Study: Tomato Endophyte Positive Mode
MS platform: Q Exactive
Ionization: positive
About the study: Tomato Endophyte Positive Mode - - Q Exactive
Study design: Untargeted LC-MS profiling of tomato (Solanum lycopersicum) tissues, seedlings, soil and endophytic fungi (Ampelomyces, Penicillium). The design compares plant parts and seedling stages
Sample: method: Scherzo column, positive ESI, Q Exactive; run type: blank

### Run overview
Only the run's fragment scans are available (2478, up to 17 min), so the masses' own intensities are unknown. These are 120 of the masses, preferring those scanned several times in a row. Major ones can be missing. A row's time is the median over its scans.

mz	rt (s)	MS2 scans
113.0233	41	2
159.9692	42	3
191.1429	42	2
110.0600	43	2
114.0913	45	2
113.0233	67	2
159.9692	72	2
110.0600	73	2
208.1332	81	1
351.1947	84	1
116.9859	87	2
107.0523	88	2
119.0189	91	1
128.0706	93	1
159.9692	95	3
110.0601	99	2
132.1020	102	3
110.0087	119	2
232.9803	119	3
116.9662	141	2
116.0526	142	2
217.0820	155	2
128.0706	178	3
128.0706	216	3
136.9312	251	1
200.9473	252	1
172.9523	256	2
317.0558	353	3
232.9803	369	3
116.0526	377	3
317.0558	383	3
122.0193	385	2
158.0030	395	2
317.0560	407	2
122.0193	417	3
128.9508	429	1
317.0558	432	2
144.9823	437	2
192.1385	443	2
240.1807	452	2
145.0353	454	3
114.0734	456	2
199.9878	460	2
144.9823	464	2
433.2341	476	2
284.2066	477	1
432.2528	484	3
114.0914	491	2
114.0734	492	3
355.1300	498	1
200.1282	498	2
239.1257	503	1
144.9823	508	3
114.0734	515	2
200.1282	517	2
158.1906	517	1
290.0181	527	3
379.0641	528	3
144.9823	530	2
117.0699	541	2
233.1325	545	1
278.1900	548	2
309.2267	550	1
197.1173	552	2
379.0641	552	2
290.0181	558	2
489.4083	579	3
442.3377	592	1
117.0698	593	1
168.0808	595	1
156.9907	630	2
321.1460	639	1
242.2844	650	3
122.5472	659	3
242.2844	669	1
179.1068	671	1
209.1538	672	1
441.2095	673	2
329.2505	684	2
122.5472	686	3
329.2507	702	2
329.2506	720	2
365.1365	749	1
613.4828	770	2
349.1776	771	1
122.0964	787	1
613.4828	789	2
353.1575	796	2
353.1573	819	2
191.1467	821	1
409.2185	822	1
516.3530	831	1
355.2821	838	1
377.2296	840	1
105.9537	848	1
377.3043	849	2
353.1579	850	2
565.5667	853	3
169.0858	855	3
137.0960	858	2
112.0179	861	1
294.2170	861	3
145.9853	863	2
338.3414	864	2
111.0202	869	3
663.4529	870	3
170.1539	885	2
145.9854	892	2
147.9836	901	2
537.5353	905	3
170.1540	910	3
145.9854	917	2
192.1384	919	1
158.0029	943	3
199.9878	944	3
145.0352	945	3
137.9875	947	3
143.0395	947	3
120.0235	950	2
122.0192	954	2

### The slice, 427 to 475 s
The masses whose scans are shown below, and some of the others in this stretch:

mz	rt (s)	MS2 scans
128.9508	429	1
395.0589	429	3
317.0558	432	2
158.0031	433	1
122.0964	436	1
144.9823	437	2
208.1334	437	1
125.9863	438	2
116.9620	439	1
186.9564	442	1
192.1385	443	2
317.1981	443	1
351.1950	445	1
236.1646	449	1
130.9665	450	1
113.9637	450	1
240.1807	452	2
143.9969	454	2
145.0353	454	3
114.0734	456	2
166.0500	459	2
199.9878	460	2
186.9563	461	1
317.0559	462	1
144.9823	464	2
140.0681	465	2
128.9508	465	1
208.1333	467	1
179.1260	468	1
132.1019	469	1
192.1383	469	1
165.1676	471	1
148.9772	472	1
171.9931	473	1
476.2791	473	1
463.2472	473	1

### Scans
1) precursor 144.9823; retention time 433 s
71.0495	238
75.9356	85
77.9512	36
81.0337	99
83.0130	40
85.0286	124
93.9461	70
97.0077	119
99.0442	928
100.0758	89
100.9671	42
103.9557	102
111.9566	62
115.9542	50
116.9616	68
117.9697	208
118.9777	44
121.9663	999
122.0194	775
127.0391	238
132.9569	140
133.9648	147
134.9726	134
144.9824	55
Reads as inorganic or metal-containing ion. This scan alone may not settle the call. Confidence 0.78.

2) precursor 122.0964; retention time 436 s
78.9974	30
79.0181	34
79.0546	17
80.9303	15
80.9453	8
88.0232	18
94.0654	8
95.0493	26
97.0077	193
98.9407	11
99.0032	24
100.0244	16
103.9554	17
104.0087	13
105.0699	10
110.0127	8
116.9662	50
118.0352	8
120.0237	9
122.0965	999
Tentative composition C8H12N+.

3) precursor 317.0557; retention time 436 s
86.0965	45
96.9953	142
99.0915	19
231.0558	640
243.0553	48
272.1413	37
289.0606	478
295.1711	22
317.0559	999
Ranked ion formulas (unconfirmed): C10H13N4O6S+ 0.22. Precursor loses CO to 289.0606, C3H2O3 to 231.0558. By mass alone: 86.0965 C5H12N+.

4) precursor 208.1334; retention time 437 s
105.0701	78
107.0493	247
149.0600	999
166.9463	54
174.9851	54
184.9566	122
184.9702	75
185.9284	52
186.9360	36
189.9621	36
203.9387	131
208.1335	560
The ion is C12H18NO2+. Confidence 0.99.
Assigned peaks: 208.1335 precursor | 149.0600 C9H9O2+ | 107.0493 C7H7O+ | 105.0701 C8H9+
Structure candidates, most likely first: C[N+](C)(C)Cc1ccc(CC(=O)O)cc1 as [M]+ (in silico) 0.10 | Phenylalanine betaine, C[N+](C)(C)C(Cc1ccccc1)C(=O)[O-] as [M]+ 0.05 | none of these 0.85

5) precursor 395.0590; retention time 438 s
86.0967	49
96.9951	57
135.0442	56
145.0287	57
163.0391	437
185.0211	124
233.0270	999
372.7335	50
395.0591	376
Tentatively 2-O-caffeoylglucaric acid, O=C(C=Cc1ccc(O)c(O)c1)OC(C(=O)O)C(O)C(O)C(O)C(=O)O (C15H16O11, [M+Na]+). Confidence 0.60. Likely class: Organooxygen compounds.
Assigned peaks: 395.0591 precursor | 233.0270 C6H10NaO8+ | 185.0211 C9H6NaO3+ | 163.0391 C9H7O3+ | 145.0287 C9H5O2+ | 135.0442 C8H7O2+
Structure candidates for C15H16O11 [M+Na]+, most likely first: 2-O-caffeoylglucaric acid, O=C(C=Cc1ccc(O)c(O)c1)OC(C(=O)O)C(O)C(O)C(O)C(=O)O 0.60 | O=C(C=Cc1ccc(O)c(O)c1)OC(=O)C(O)C(O)C(O)C(O)C(=O)O 0.04 | none of these 0.36

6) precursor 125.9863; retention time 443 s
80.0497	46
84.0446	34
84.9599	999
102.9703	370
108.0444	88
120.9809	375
Reads as calcium adduct ion (CaC3H4NO2+). Confidence 0.65.

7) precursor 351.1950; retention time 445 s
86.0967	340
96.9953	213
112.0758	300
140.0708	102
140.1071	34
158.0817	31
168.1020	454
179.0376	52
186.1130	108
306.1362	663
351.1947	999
Precursor loses C2H7N to 306.1362. By mass alone: 140.1071 C8H14NO+, 140.0708 C7H10NO2+, 112.0758 C6H10NO+, 86.0967 C5H12N+. Commonly read as 86.0967 (leucine or isoleucine immonium), though other structures fit.

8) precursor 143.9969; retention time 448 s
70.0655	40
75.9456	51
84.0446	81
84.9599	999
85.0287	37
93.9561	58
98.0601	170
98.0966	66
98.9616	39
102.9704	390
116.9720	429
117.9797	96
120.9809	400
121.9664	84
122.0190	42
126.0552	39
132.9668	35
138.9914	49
Reads as inorganic or metal-containing ion. This scan alone may not settle the call. Confidence 0.78.

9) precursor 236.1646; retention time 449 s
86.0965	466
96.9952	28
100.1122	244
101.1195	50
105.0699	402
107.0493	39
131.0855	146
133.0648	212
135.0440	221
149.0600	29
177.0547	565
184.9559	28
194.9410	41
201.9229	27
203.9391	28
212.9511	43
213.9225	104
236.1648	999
Tentative composition C14H22NO2+. Confidence 0.51.
Assigned peaks: 236.1648 precursor | 149.0600 C9H9O2+ | 135.0440 C8H7O2+ | 133.0648 C9H9O+ | 131.0855 C10H11+ | 107.0493 C7H7O+ | 105.0699 C8H9+ | 100.1122 C6H14N+ | 86.0965 C5H12N+
Structure candidates for C14H22NO2 [M]+, most likely first: (4-carboxyphenyl)methyl-triethylazanium, CC[N+](CC)(CC)Cc1ccc(C(=O)O)cc1 0.10 | [carboxy(phenyl)methyl]-triethylazanium, CC[N+](CC)(CC)C(C(=O)O)c1ccccc1 0.07 | none of these 0.83

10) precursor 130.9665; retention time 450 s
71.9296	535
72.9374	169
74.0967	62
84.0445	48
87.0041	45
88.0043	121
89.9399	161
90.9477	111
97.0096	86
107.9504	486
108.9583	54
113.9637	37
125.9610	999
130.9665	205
Reads as inorganic or metal-containing ion. Confidence 0.80.

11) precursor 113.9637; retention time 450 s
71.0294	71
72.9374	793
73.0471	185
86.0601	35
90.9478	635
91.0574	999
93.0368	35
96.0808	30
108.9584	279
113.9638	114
Reads as iron adduct ion (FeC2H4NO+). Confidence 0.97.

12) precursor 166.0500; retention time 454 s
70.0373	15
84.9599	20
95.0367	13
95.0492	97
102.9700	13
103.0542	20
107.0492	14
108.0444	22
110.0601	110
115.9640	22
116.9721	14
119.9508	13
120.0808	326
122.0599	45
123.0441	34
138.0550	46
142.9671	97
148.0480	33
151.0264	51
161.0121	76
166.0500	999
The ion is C8H8NO3+.

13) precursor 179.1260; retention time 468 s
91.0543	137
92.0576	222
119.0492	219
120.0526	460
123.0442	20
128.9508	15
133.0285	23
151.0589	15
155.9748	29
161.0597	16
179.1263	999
The ion is C11H16NO+. What was isolated is the M+1 isotope of that ion.

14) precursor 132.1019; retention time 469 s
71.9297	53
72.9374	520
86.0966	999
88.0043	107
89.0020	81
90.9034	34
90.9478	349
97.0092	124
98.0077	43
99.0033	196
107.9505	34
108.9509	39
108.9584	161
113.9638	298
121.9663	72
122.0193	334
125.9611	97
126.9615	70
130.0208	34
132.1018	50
[M+H]+ of C6H13NO2; a weak lead is Leucine, CC(C)CC(N)C(=O)O or something close to it. Much of the strong signal is not assigned to this ion.

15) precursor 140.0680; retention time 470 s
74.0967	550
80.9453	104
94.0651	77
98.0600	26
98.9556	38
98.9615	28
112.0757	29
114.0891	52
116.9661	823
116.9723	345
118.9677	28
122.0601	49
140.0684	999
Unassigned.

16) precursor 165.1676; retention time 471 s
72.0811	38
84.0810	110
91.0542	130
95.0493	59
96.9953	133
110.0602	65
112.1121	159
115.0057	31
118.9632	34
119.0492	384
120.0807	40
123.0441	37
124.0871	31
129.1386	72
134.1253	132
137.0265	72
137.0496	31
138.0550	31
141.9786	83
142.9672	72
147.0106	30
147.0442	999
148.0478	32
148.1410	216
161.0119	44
Precursor loses NH3 to 148.1410, CH5N to 134.1253.

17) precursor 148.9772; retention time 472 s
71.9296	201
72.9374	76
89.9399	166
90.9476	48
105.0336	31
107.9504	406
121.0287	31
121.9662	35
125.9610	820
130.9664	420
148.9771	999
Reads as iron adduct ion (FeC2H7NO3+). Confidence 0.97.

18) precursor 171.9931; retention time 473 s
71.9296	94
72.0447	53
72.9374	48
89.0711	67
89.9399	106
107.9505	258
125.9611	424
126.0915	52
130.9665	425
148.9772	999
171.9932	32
Reads as iron adduct ion (FeC4H8N2O2+). Confidence 0.90.

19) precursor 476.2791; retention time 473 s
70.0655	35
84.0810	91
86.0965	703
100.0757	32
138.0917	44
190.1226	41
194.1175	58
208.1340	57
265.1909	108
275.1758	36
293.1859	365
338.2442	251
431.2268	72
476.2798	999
Ranked ion formulas (unconfirmed): C22H42N3O6S+ 0.38. By mass alone: 138.0917 C8H12NO+, 86.0965 C5H12N+, 84.0810 C5H10N+, 70.0655 C4H8N+. Commonly read as 86.0965 (leucine or isoleucine immonium), though other structures fit.

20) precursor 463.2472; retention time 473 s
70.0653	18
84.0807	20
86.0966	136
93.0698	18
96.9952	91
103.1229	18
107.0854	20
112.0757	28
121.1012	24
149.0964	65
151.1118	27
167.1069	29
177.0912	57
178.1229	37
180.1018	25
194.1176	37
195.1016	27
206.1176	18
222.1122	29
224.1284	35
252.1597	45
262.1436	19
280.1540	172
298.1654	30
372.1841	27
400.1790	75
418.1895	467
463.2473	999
Ranked ion formulas (unconfirmed): C21H39N2O7S+ 0.81. Under C21H39N2O7S+: fragments: 418.1895 C19H32NO7S+, 400.1790 C19H30NO6S+, 372.1841 C18H30NO5S+, 298.1654 C15H24NO5+, 280.1540 C15H22NO4+, 252.1597 C14H22NO3+, 224.1284 C12H18NO3+, 222.1122 C12H16NO3+, 195.1016 C11H15O3+, 194.1176 C11H16NO2+, 180.1018 C10H14NO2+, 178.1229 C11H16NO+, 177.0912 C11H13O2+, 167.1069 C10H15O2+, 151.1118 C10H15O+, 149.0964 C10H13O+, 121.1012 C9H13+, 112.0757 C6H10NO+, 107.0854 C8H11+, 96.9952 CH5O3S+, 86.0966 C5H12N+, 84.0807 C5H10N+. Precursor loses C2H7N to 418.1895.

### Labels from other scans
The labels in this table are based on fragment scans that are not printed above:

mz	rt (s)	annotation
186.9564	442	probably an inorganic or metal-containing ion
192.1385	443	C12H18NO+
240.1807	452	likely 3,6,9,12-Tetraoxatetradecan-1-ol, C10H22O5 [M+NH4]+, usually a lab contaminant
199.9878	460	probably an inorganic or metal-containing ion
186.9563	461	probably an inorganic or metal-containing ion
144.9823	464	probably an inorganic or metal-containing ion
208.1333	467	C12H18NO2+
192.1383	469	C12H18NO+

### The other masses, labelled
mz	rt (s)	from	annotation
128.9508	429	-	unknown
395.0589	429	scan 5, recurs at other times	tentatively 2-O-caffeoylglucaric acid, C15H16O11 [M+Na]+ (perhaps background, or a peak's tail)
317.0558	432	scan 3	unknown
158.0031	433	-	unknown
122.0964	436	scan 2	tentatively C8H12N+
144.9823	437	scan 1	probably an inorganic or metal-containing ion
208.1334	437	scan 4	C12H18NO2+
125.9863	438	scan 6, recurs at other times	probably a calcium adduct ion (perhaps background, or a peak's tail)
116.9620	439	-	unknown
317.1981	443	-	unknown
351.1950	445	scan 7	unknown
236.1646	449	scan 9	tentatively C14H22NO2+
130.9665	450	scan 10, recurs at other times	probably an inorganic or metal-containing ion (perhaps background, or a peak's tail)
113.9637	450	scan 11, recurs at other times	probably an iron adduct ion (perhaps background, or a peak's tail)
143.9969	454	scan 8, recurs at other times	probably an inorganic or metal-containing ion (perhaps background, or a peak's tail)
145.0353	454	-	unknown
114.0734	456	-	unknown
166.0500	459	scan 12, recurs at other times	probably C8H8NO3+ (perhaps background, or a peak's tail)
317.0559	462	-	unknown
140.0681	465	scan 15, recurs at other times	unknown (perhaps background, or a peak's tail)
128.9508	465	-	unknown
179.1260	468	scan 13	perhaps an isotope peak of C11H16NO+
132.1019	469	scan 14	tentatively Leucine or an isomer, C6H13NO2 [M+H]+ (the spectrum may be mixed)
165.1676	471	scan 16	unknown
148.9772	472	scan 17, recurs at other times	probably an iron adduct ion (perhaps background, or a peak's tail)
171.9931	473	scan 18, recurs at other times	probably an iron adduct ion (perhaps background, or a peak's tail)
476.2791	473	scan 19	unknown
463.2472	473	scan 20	unknown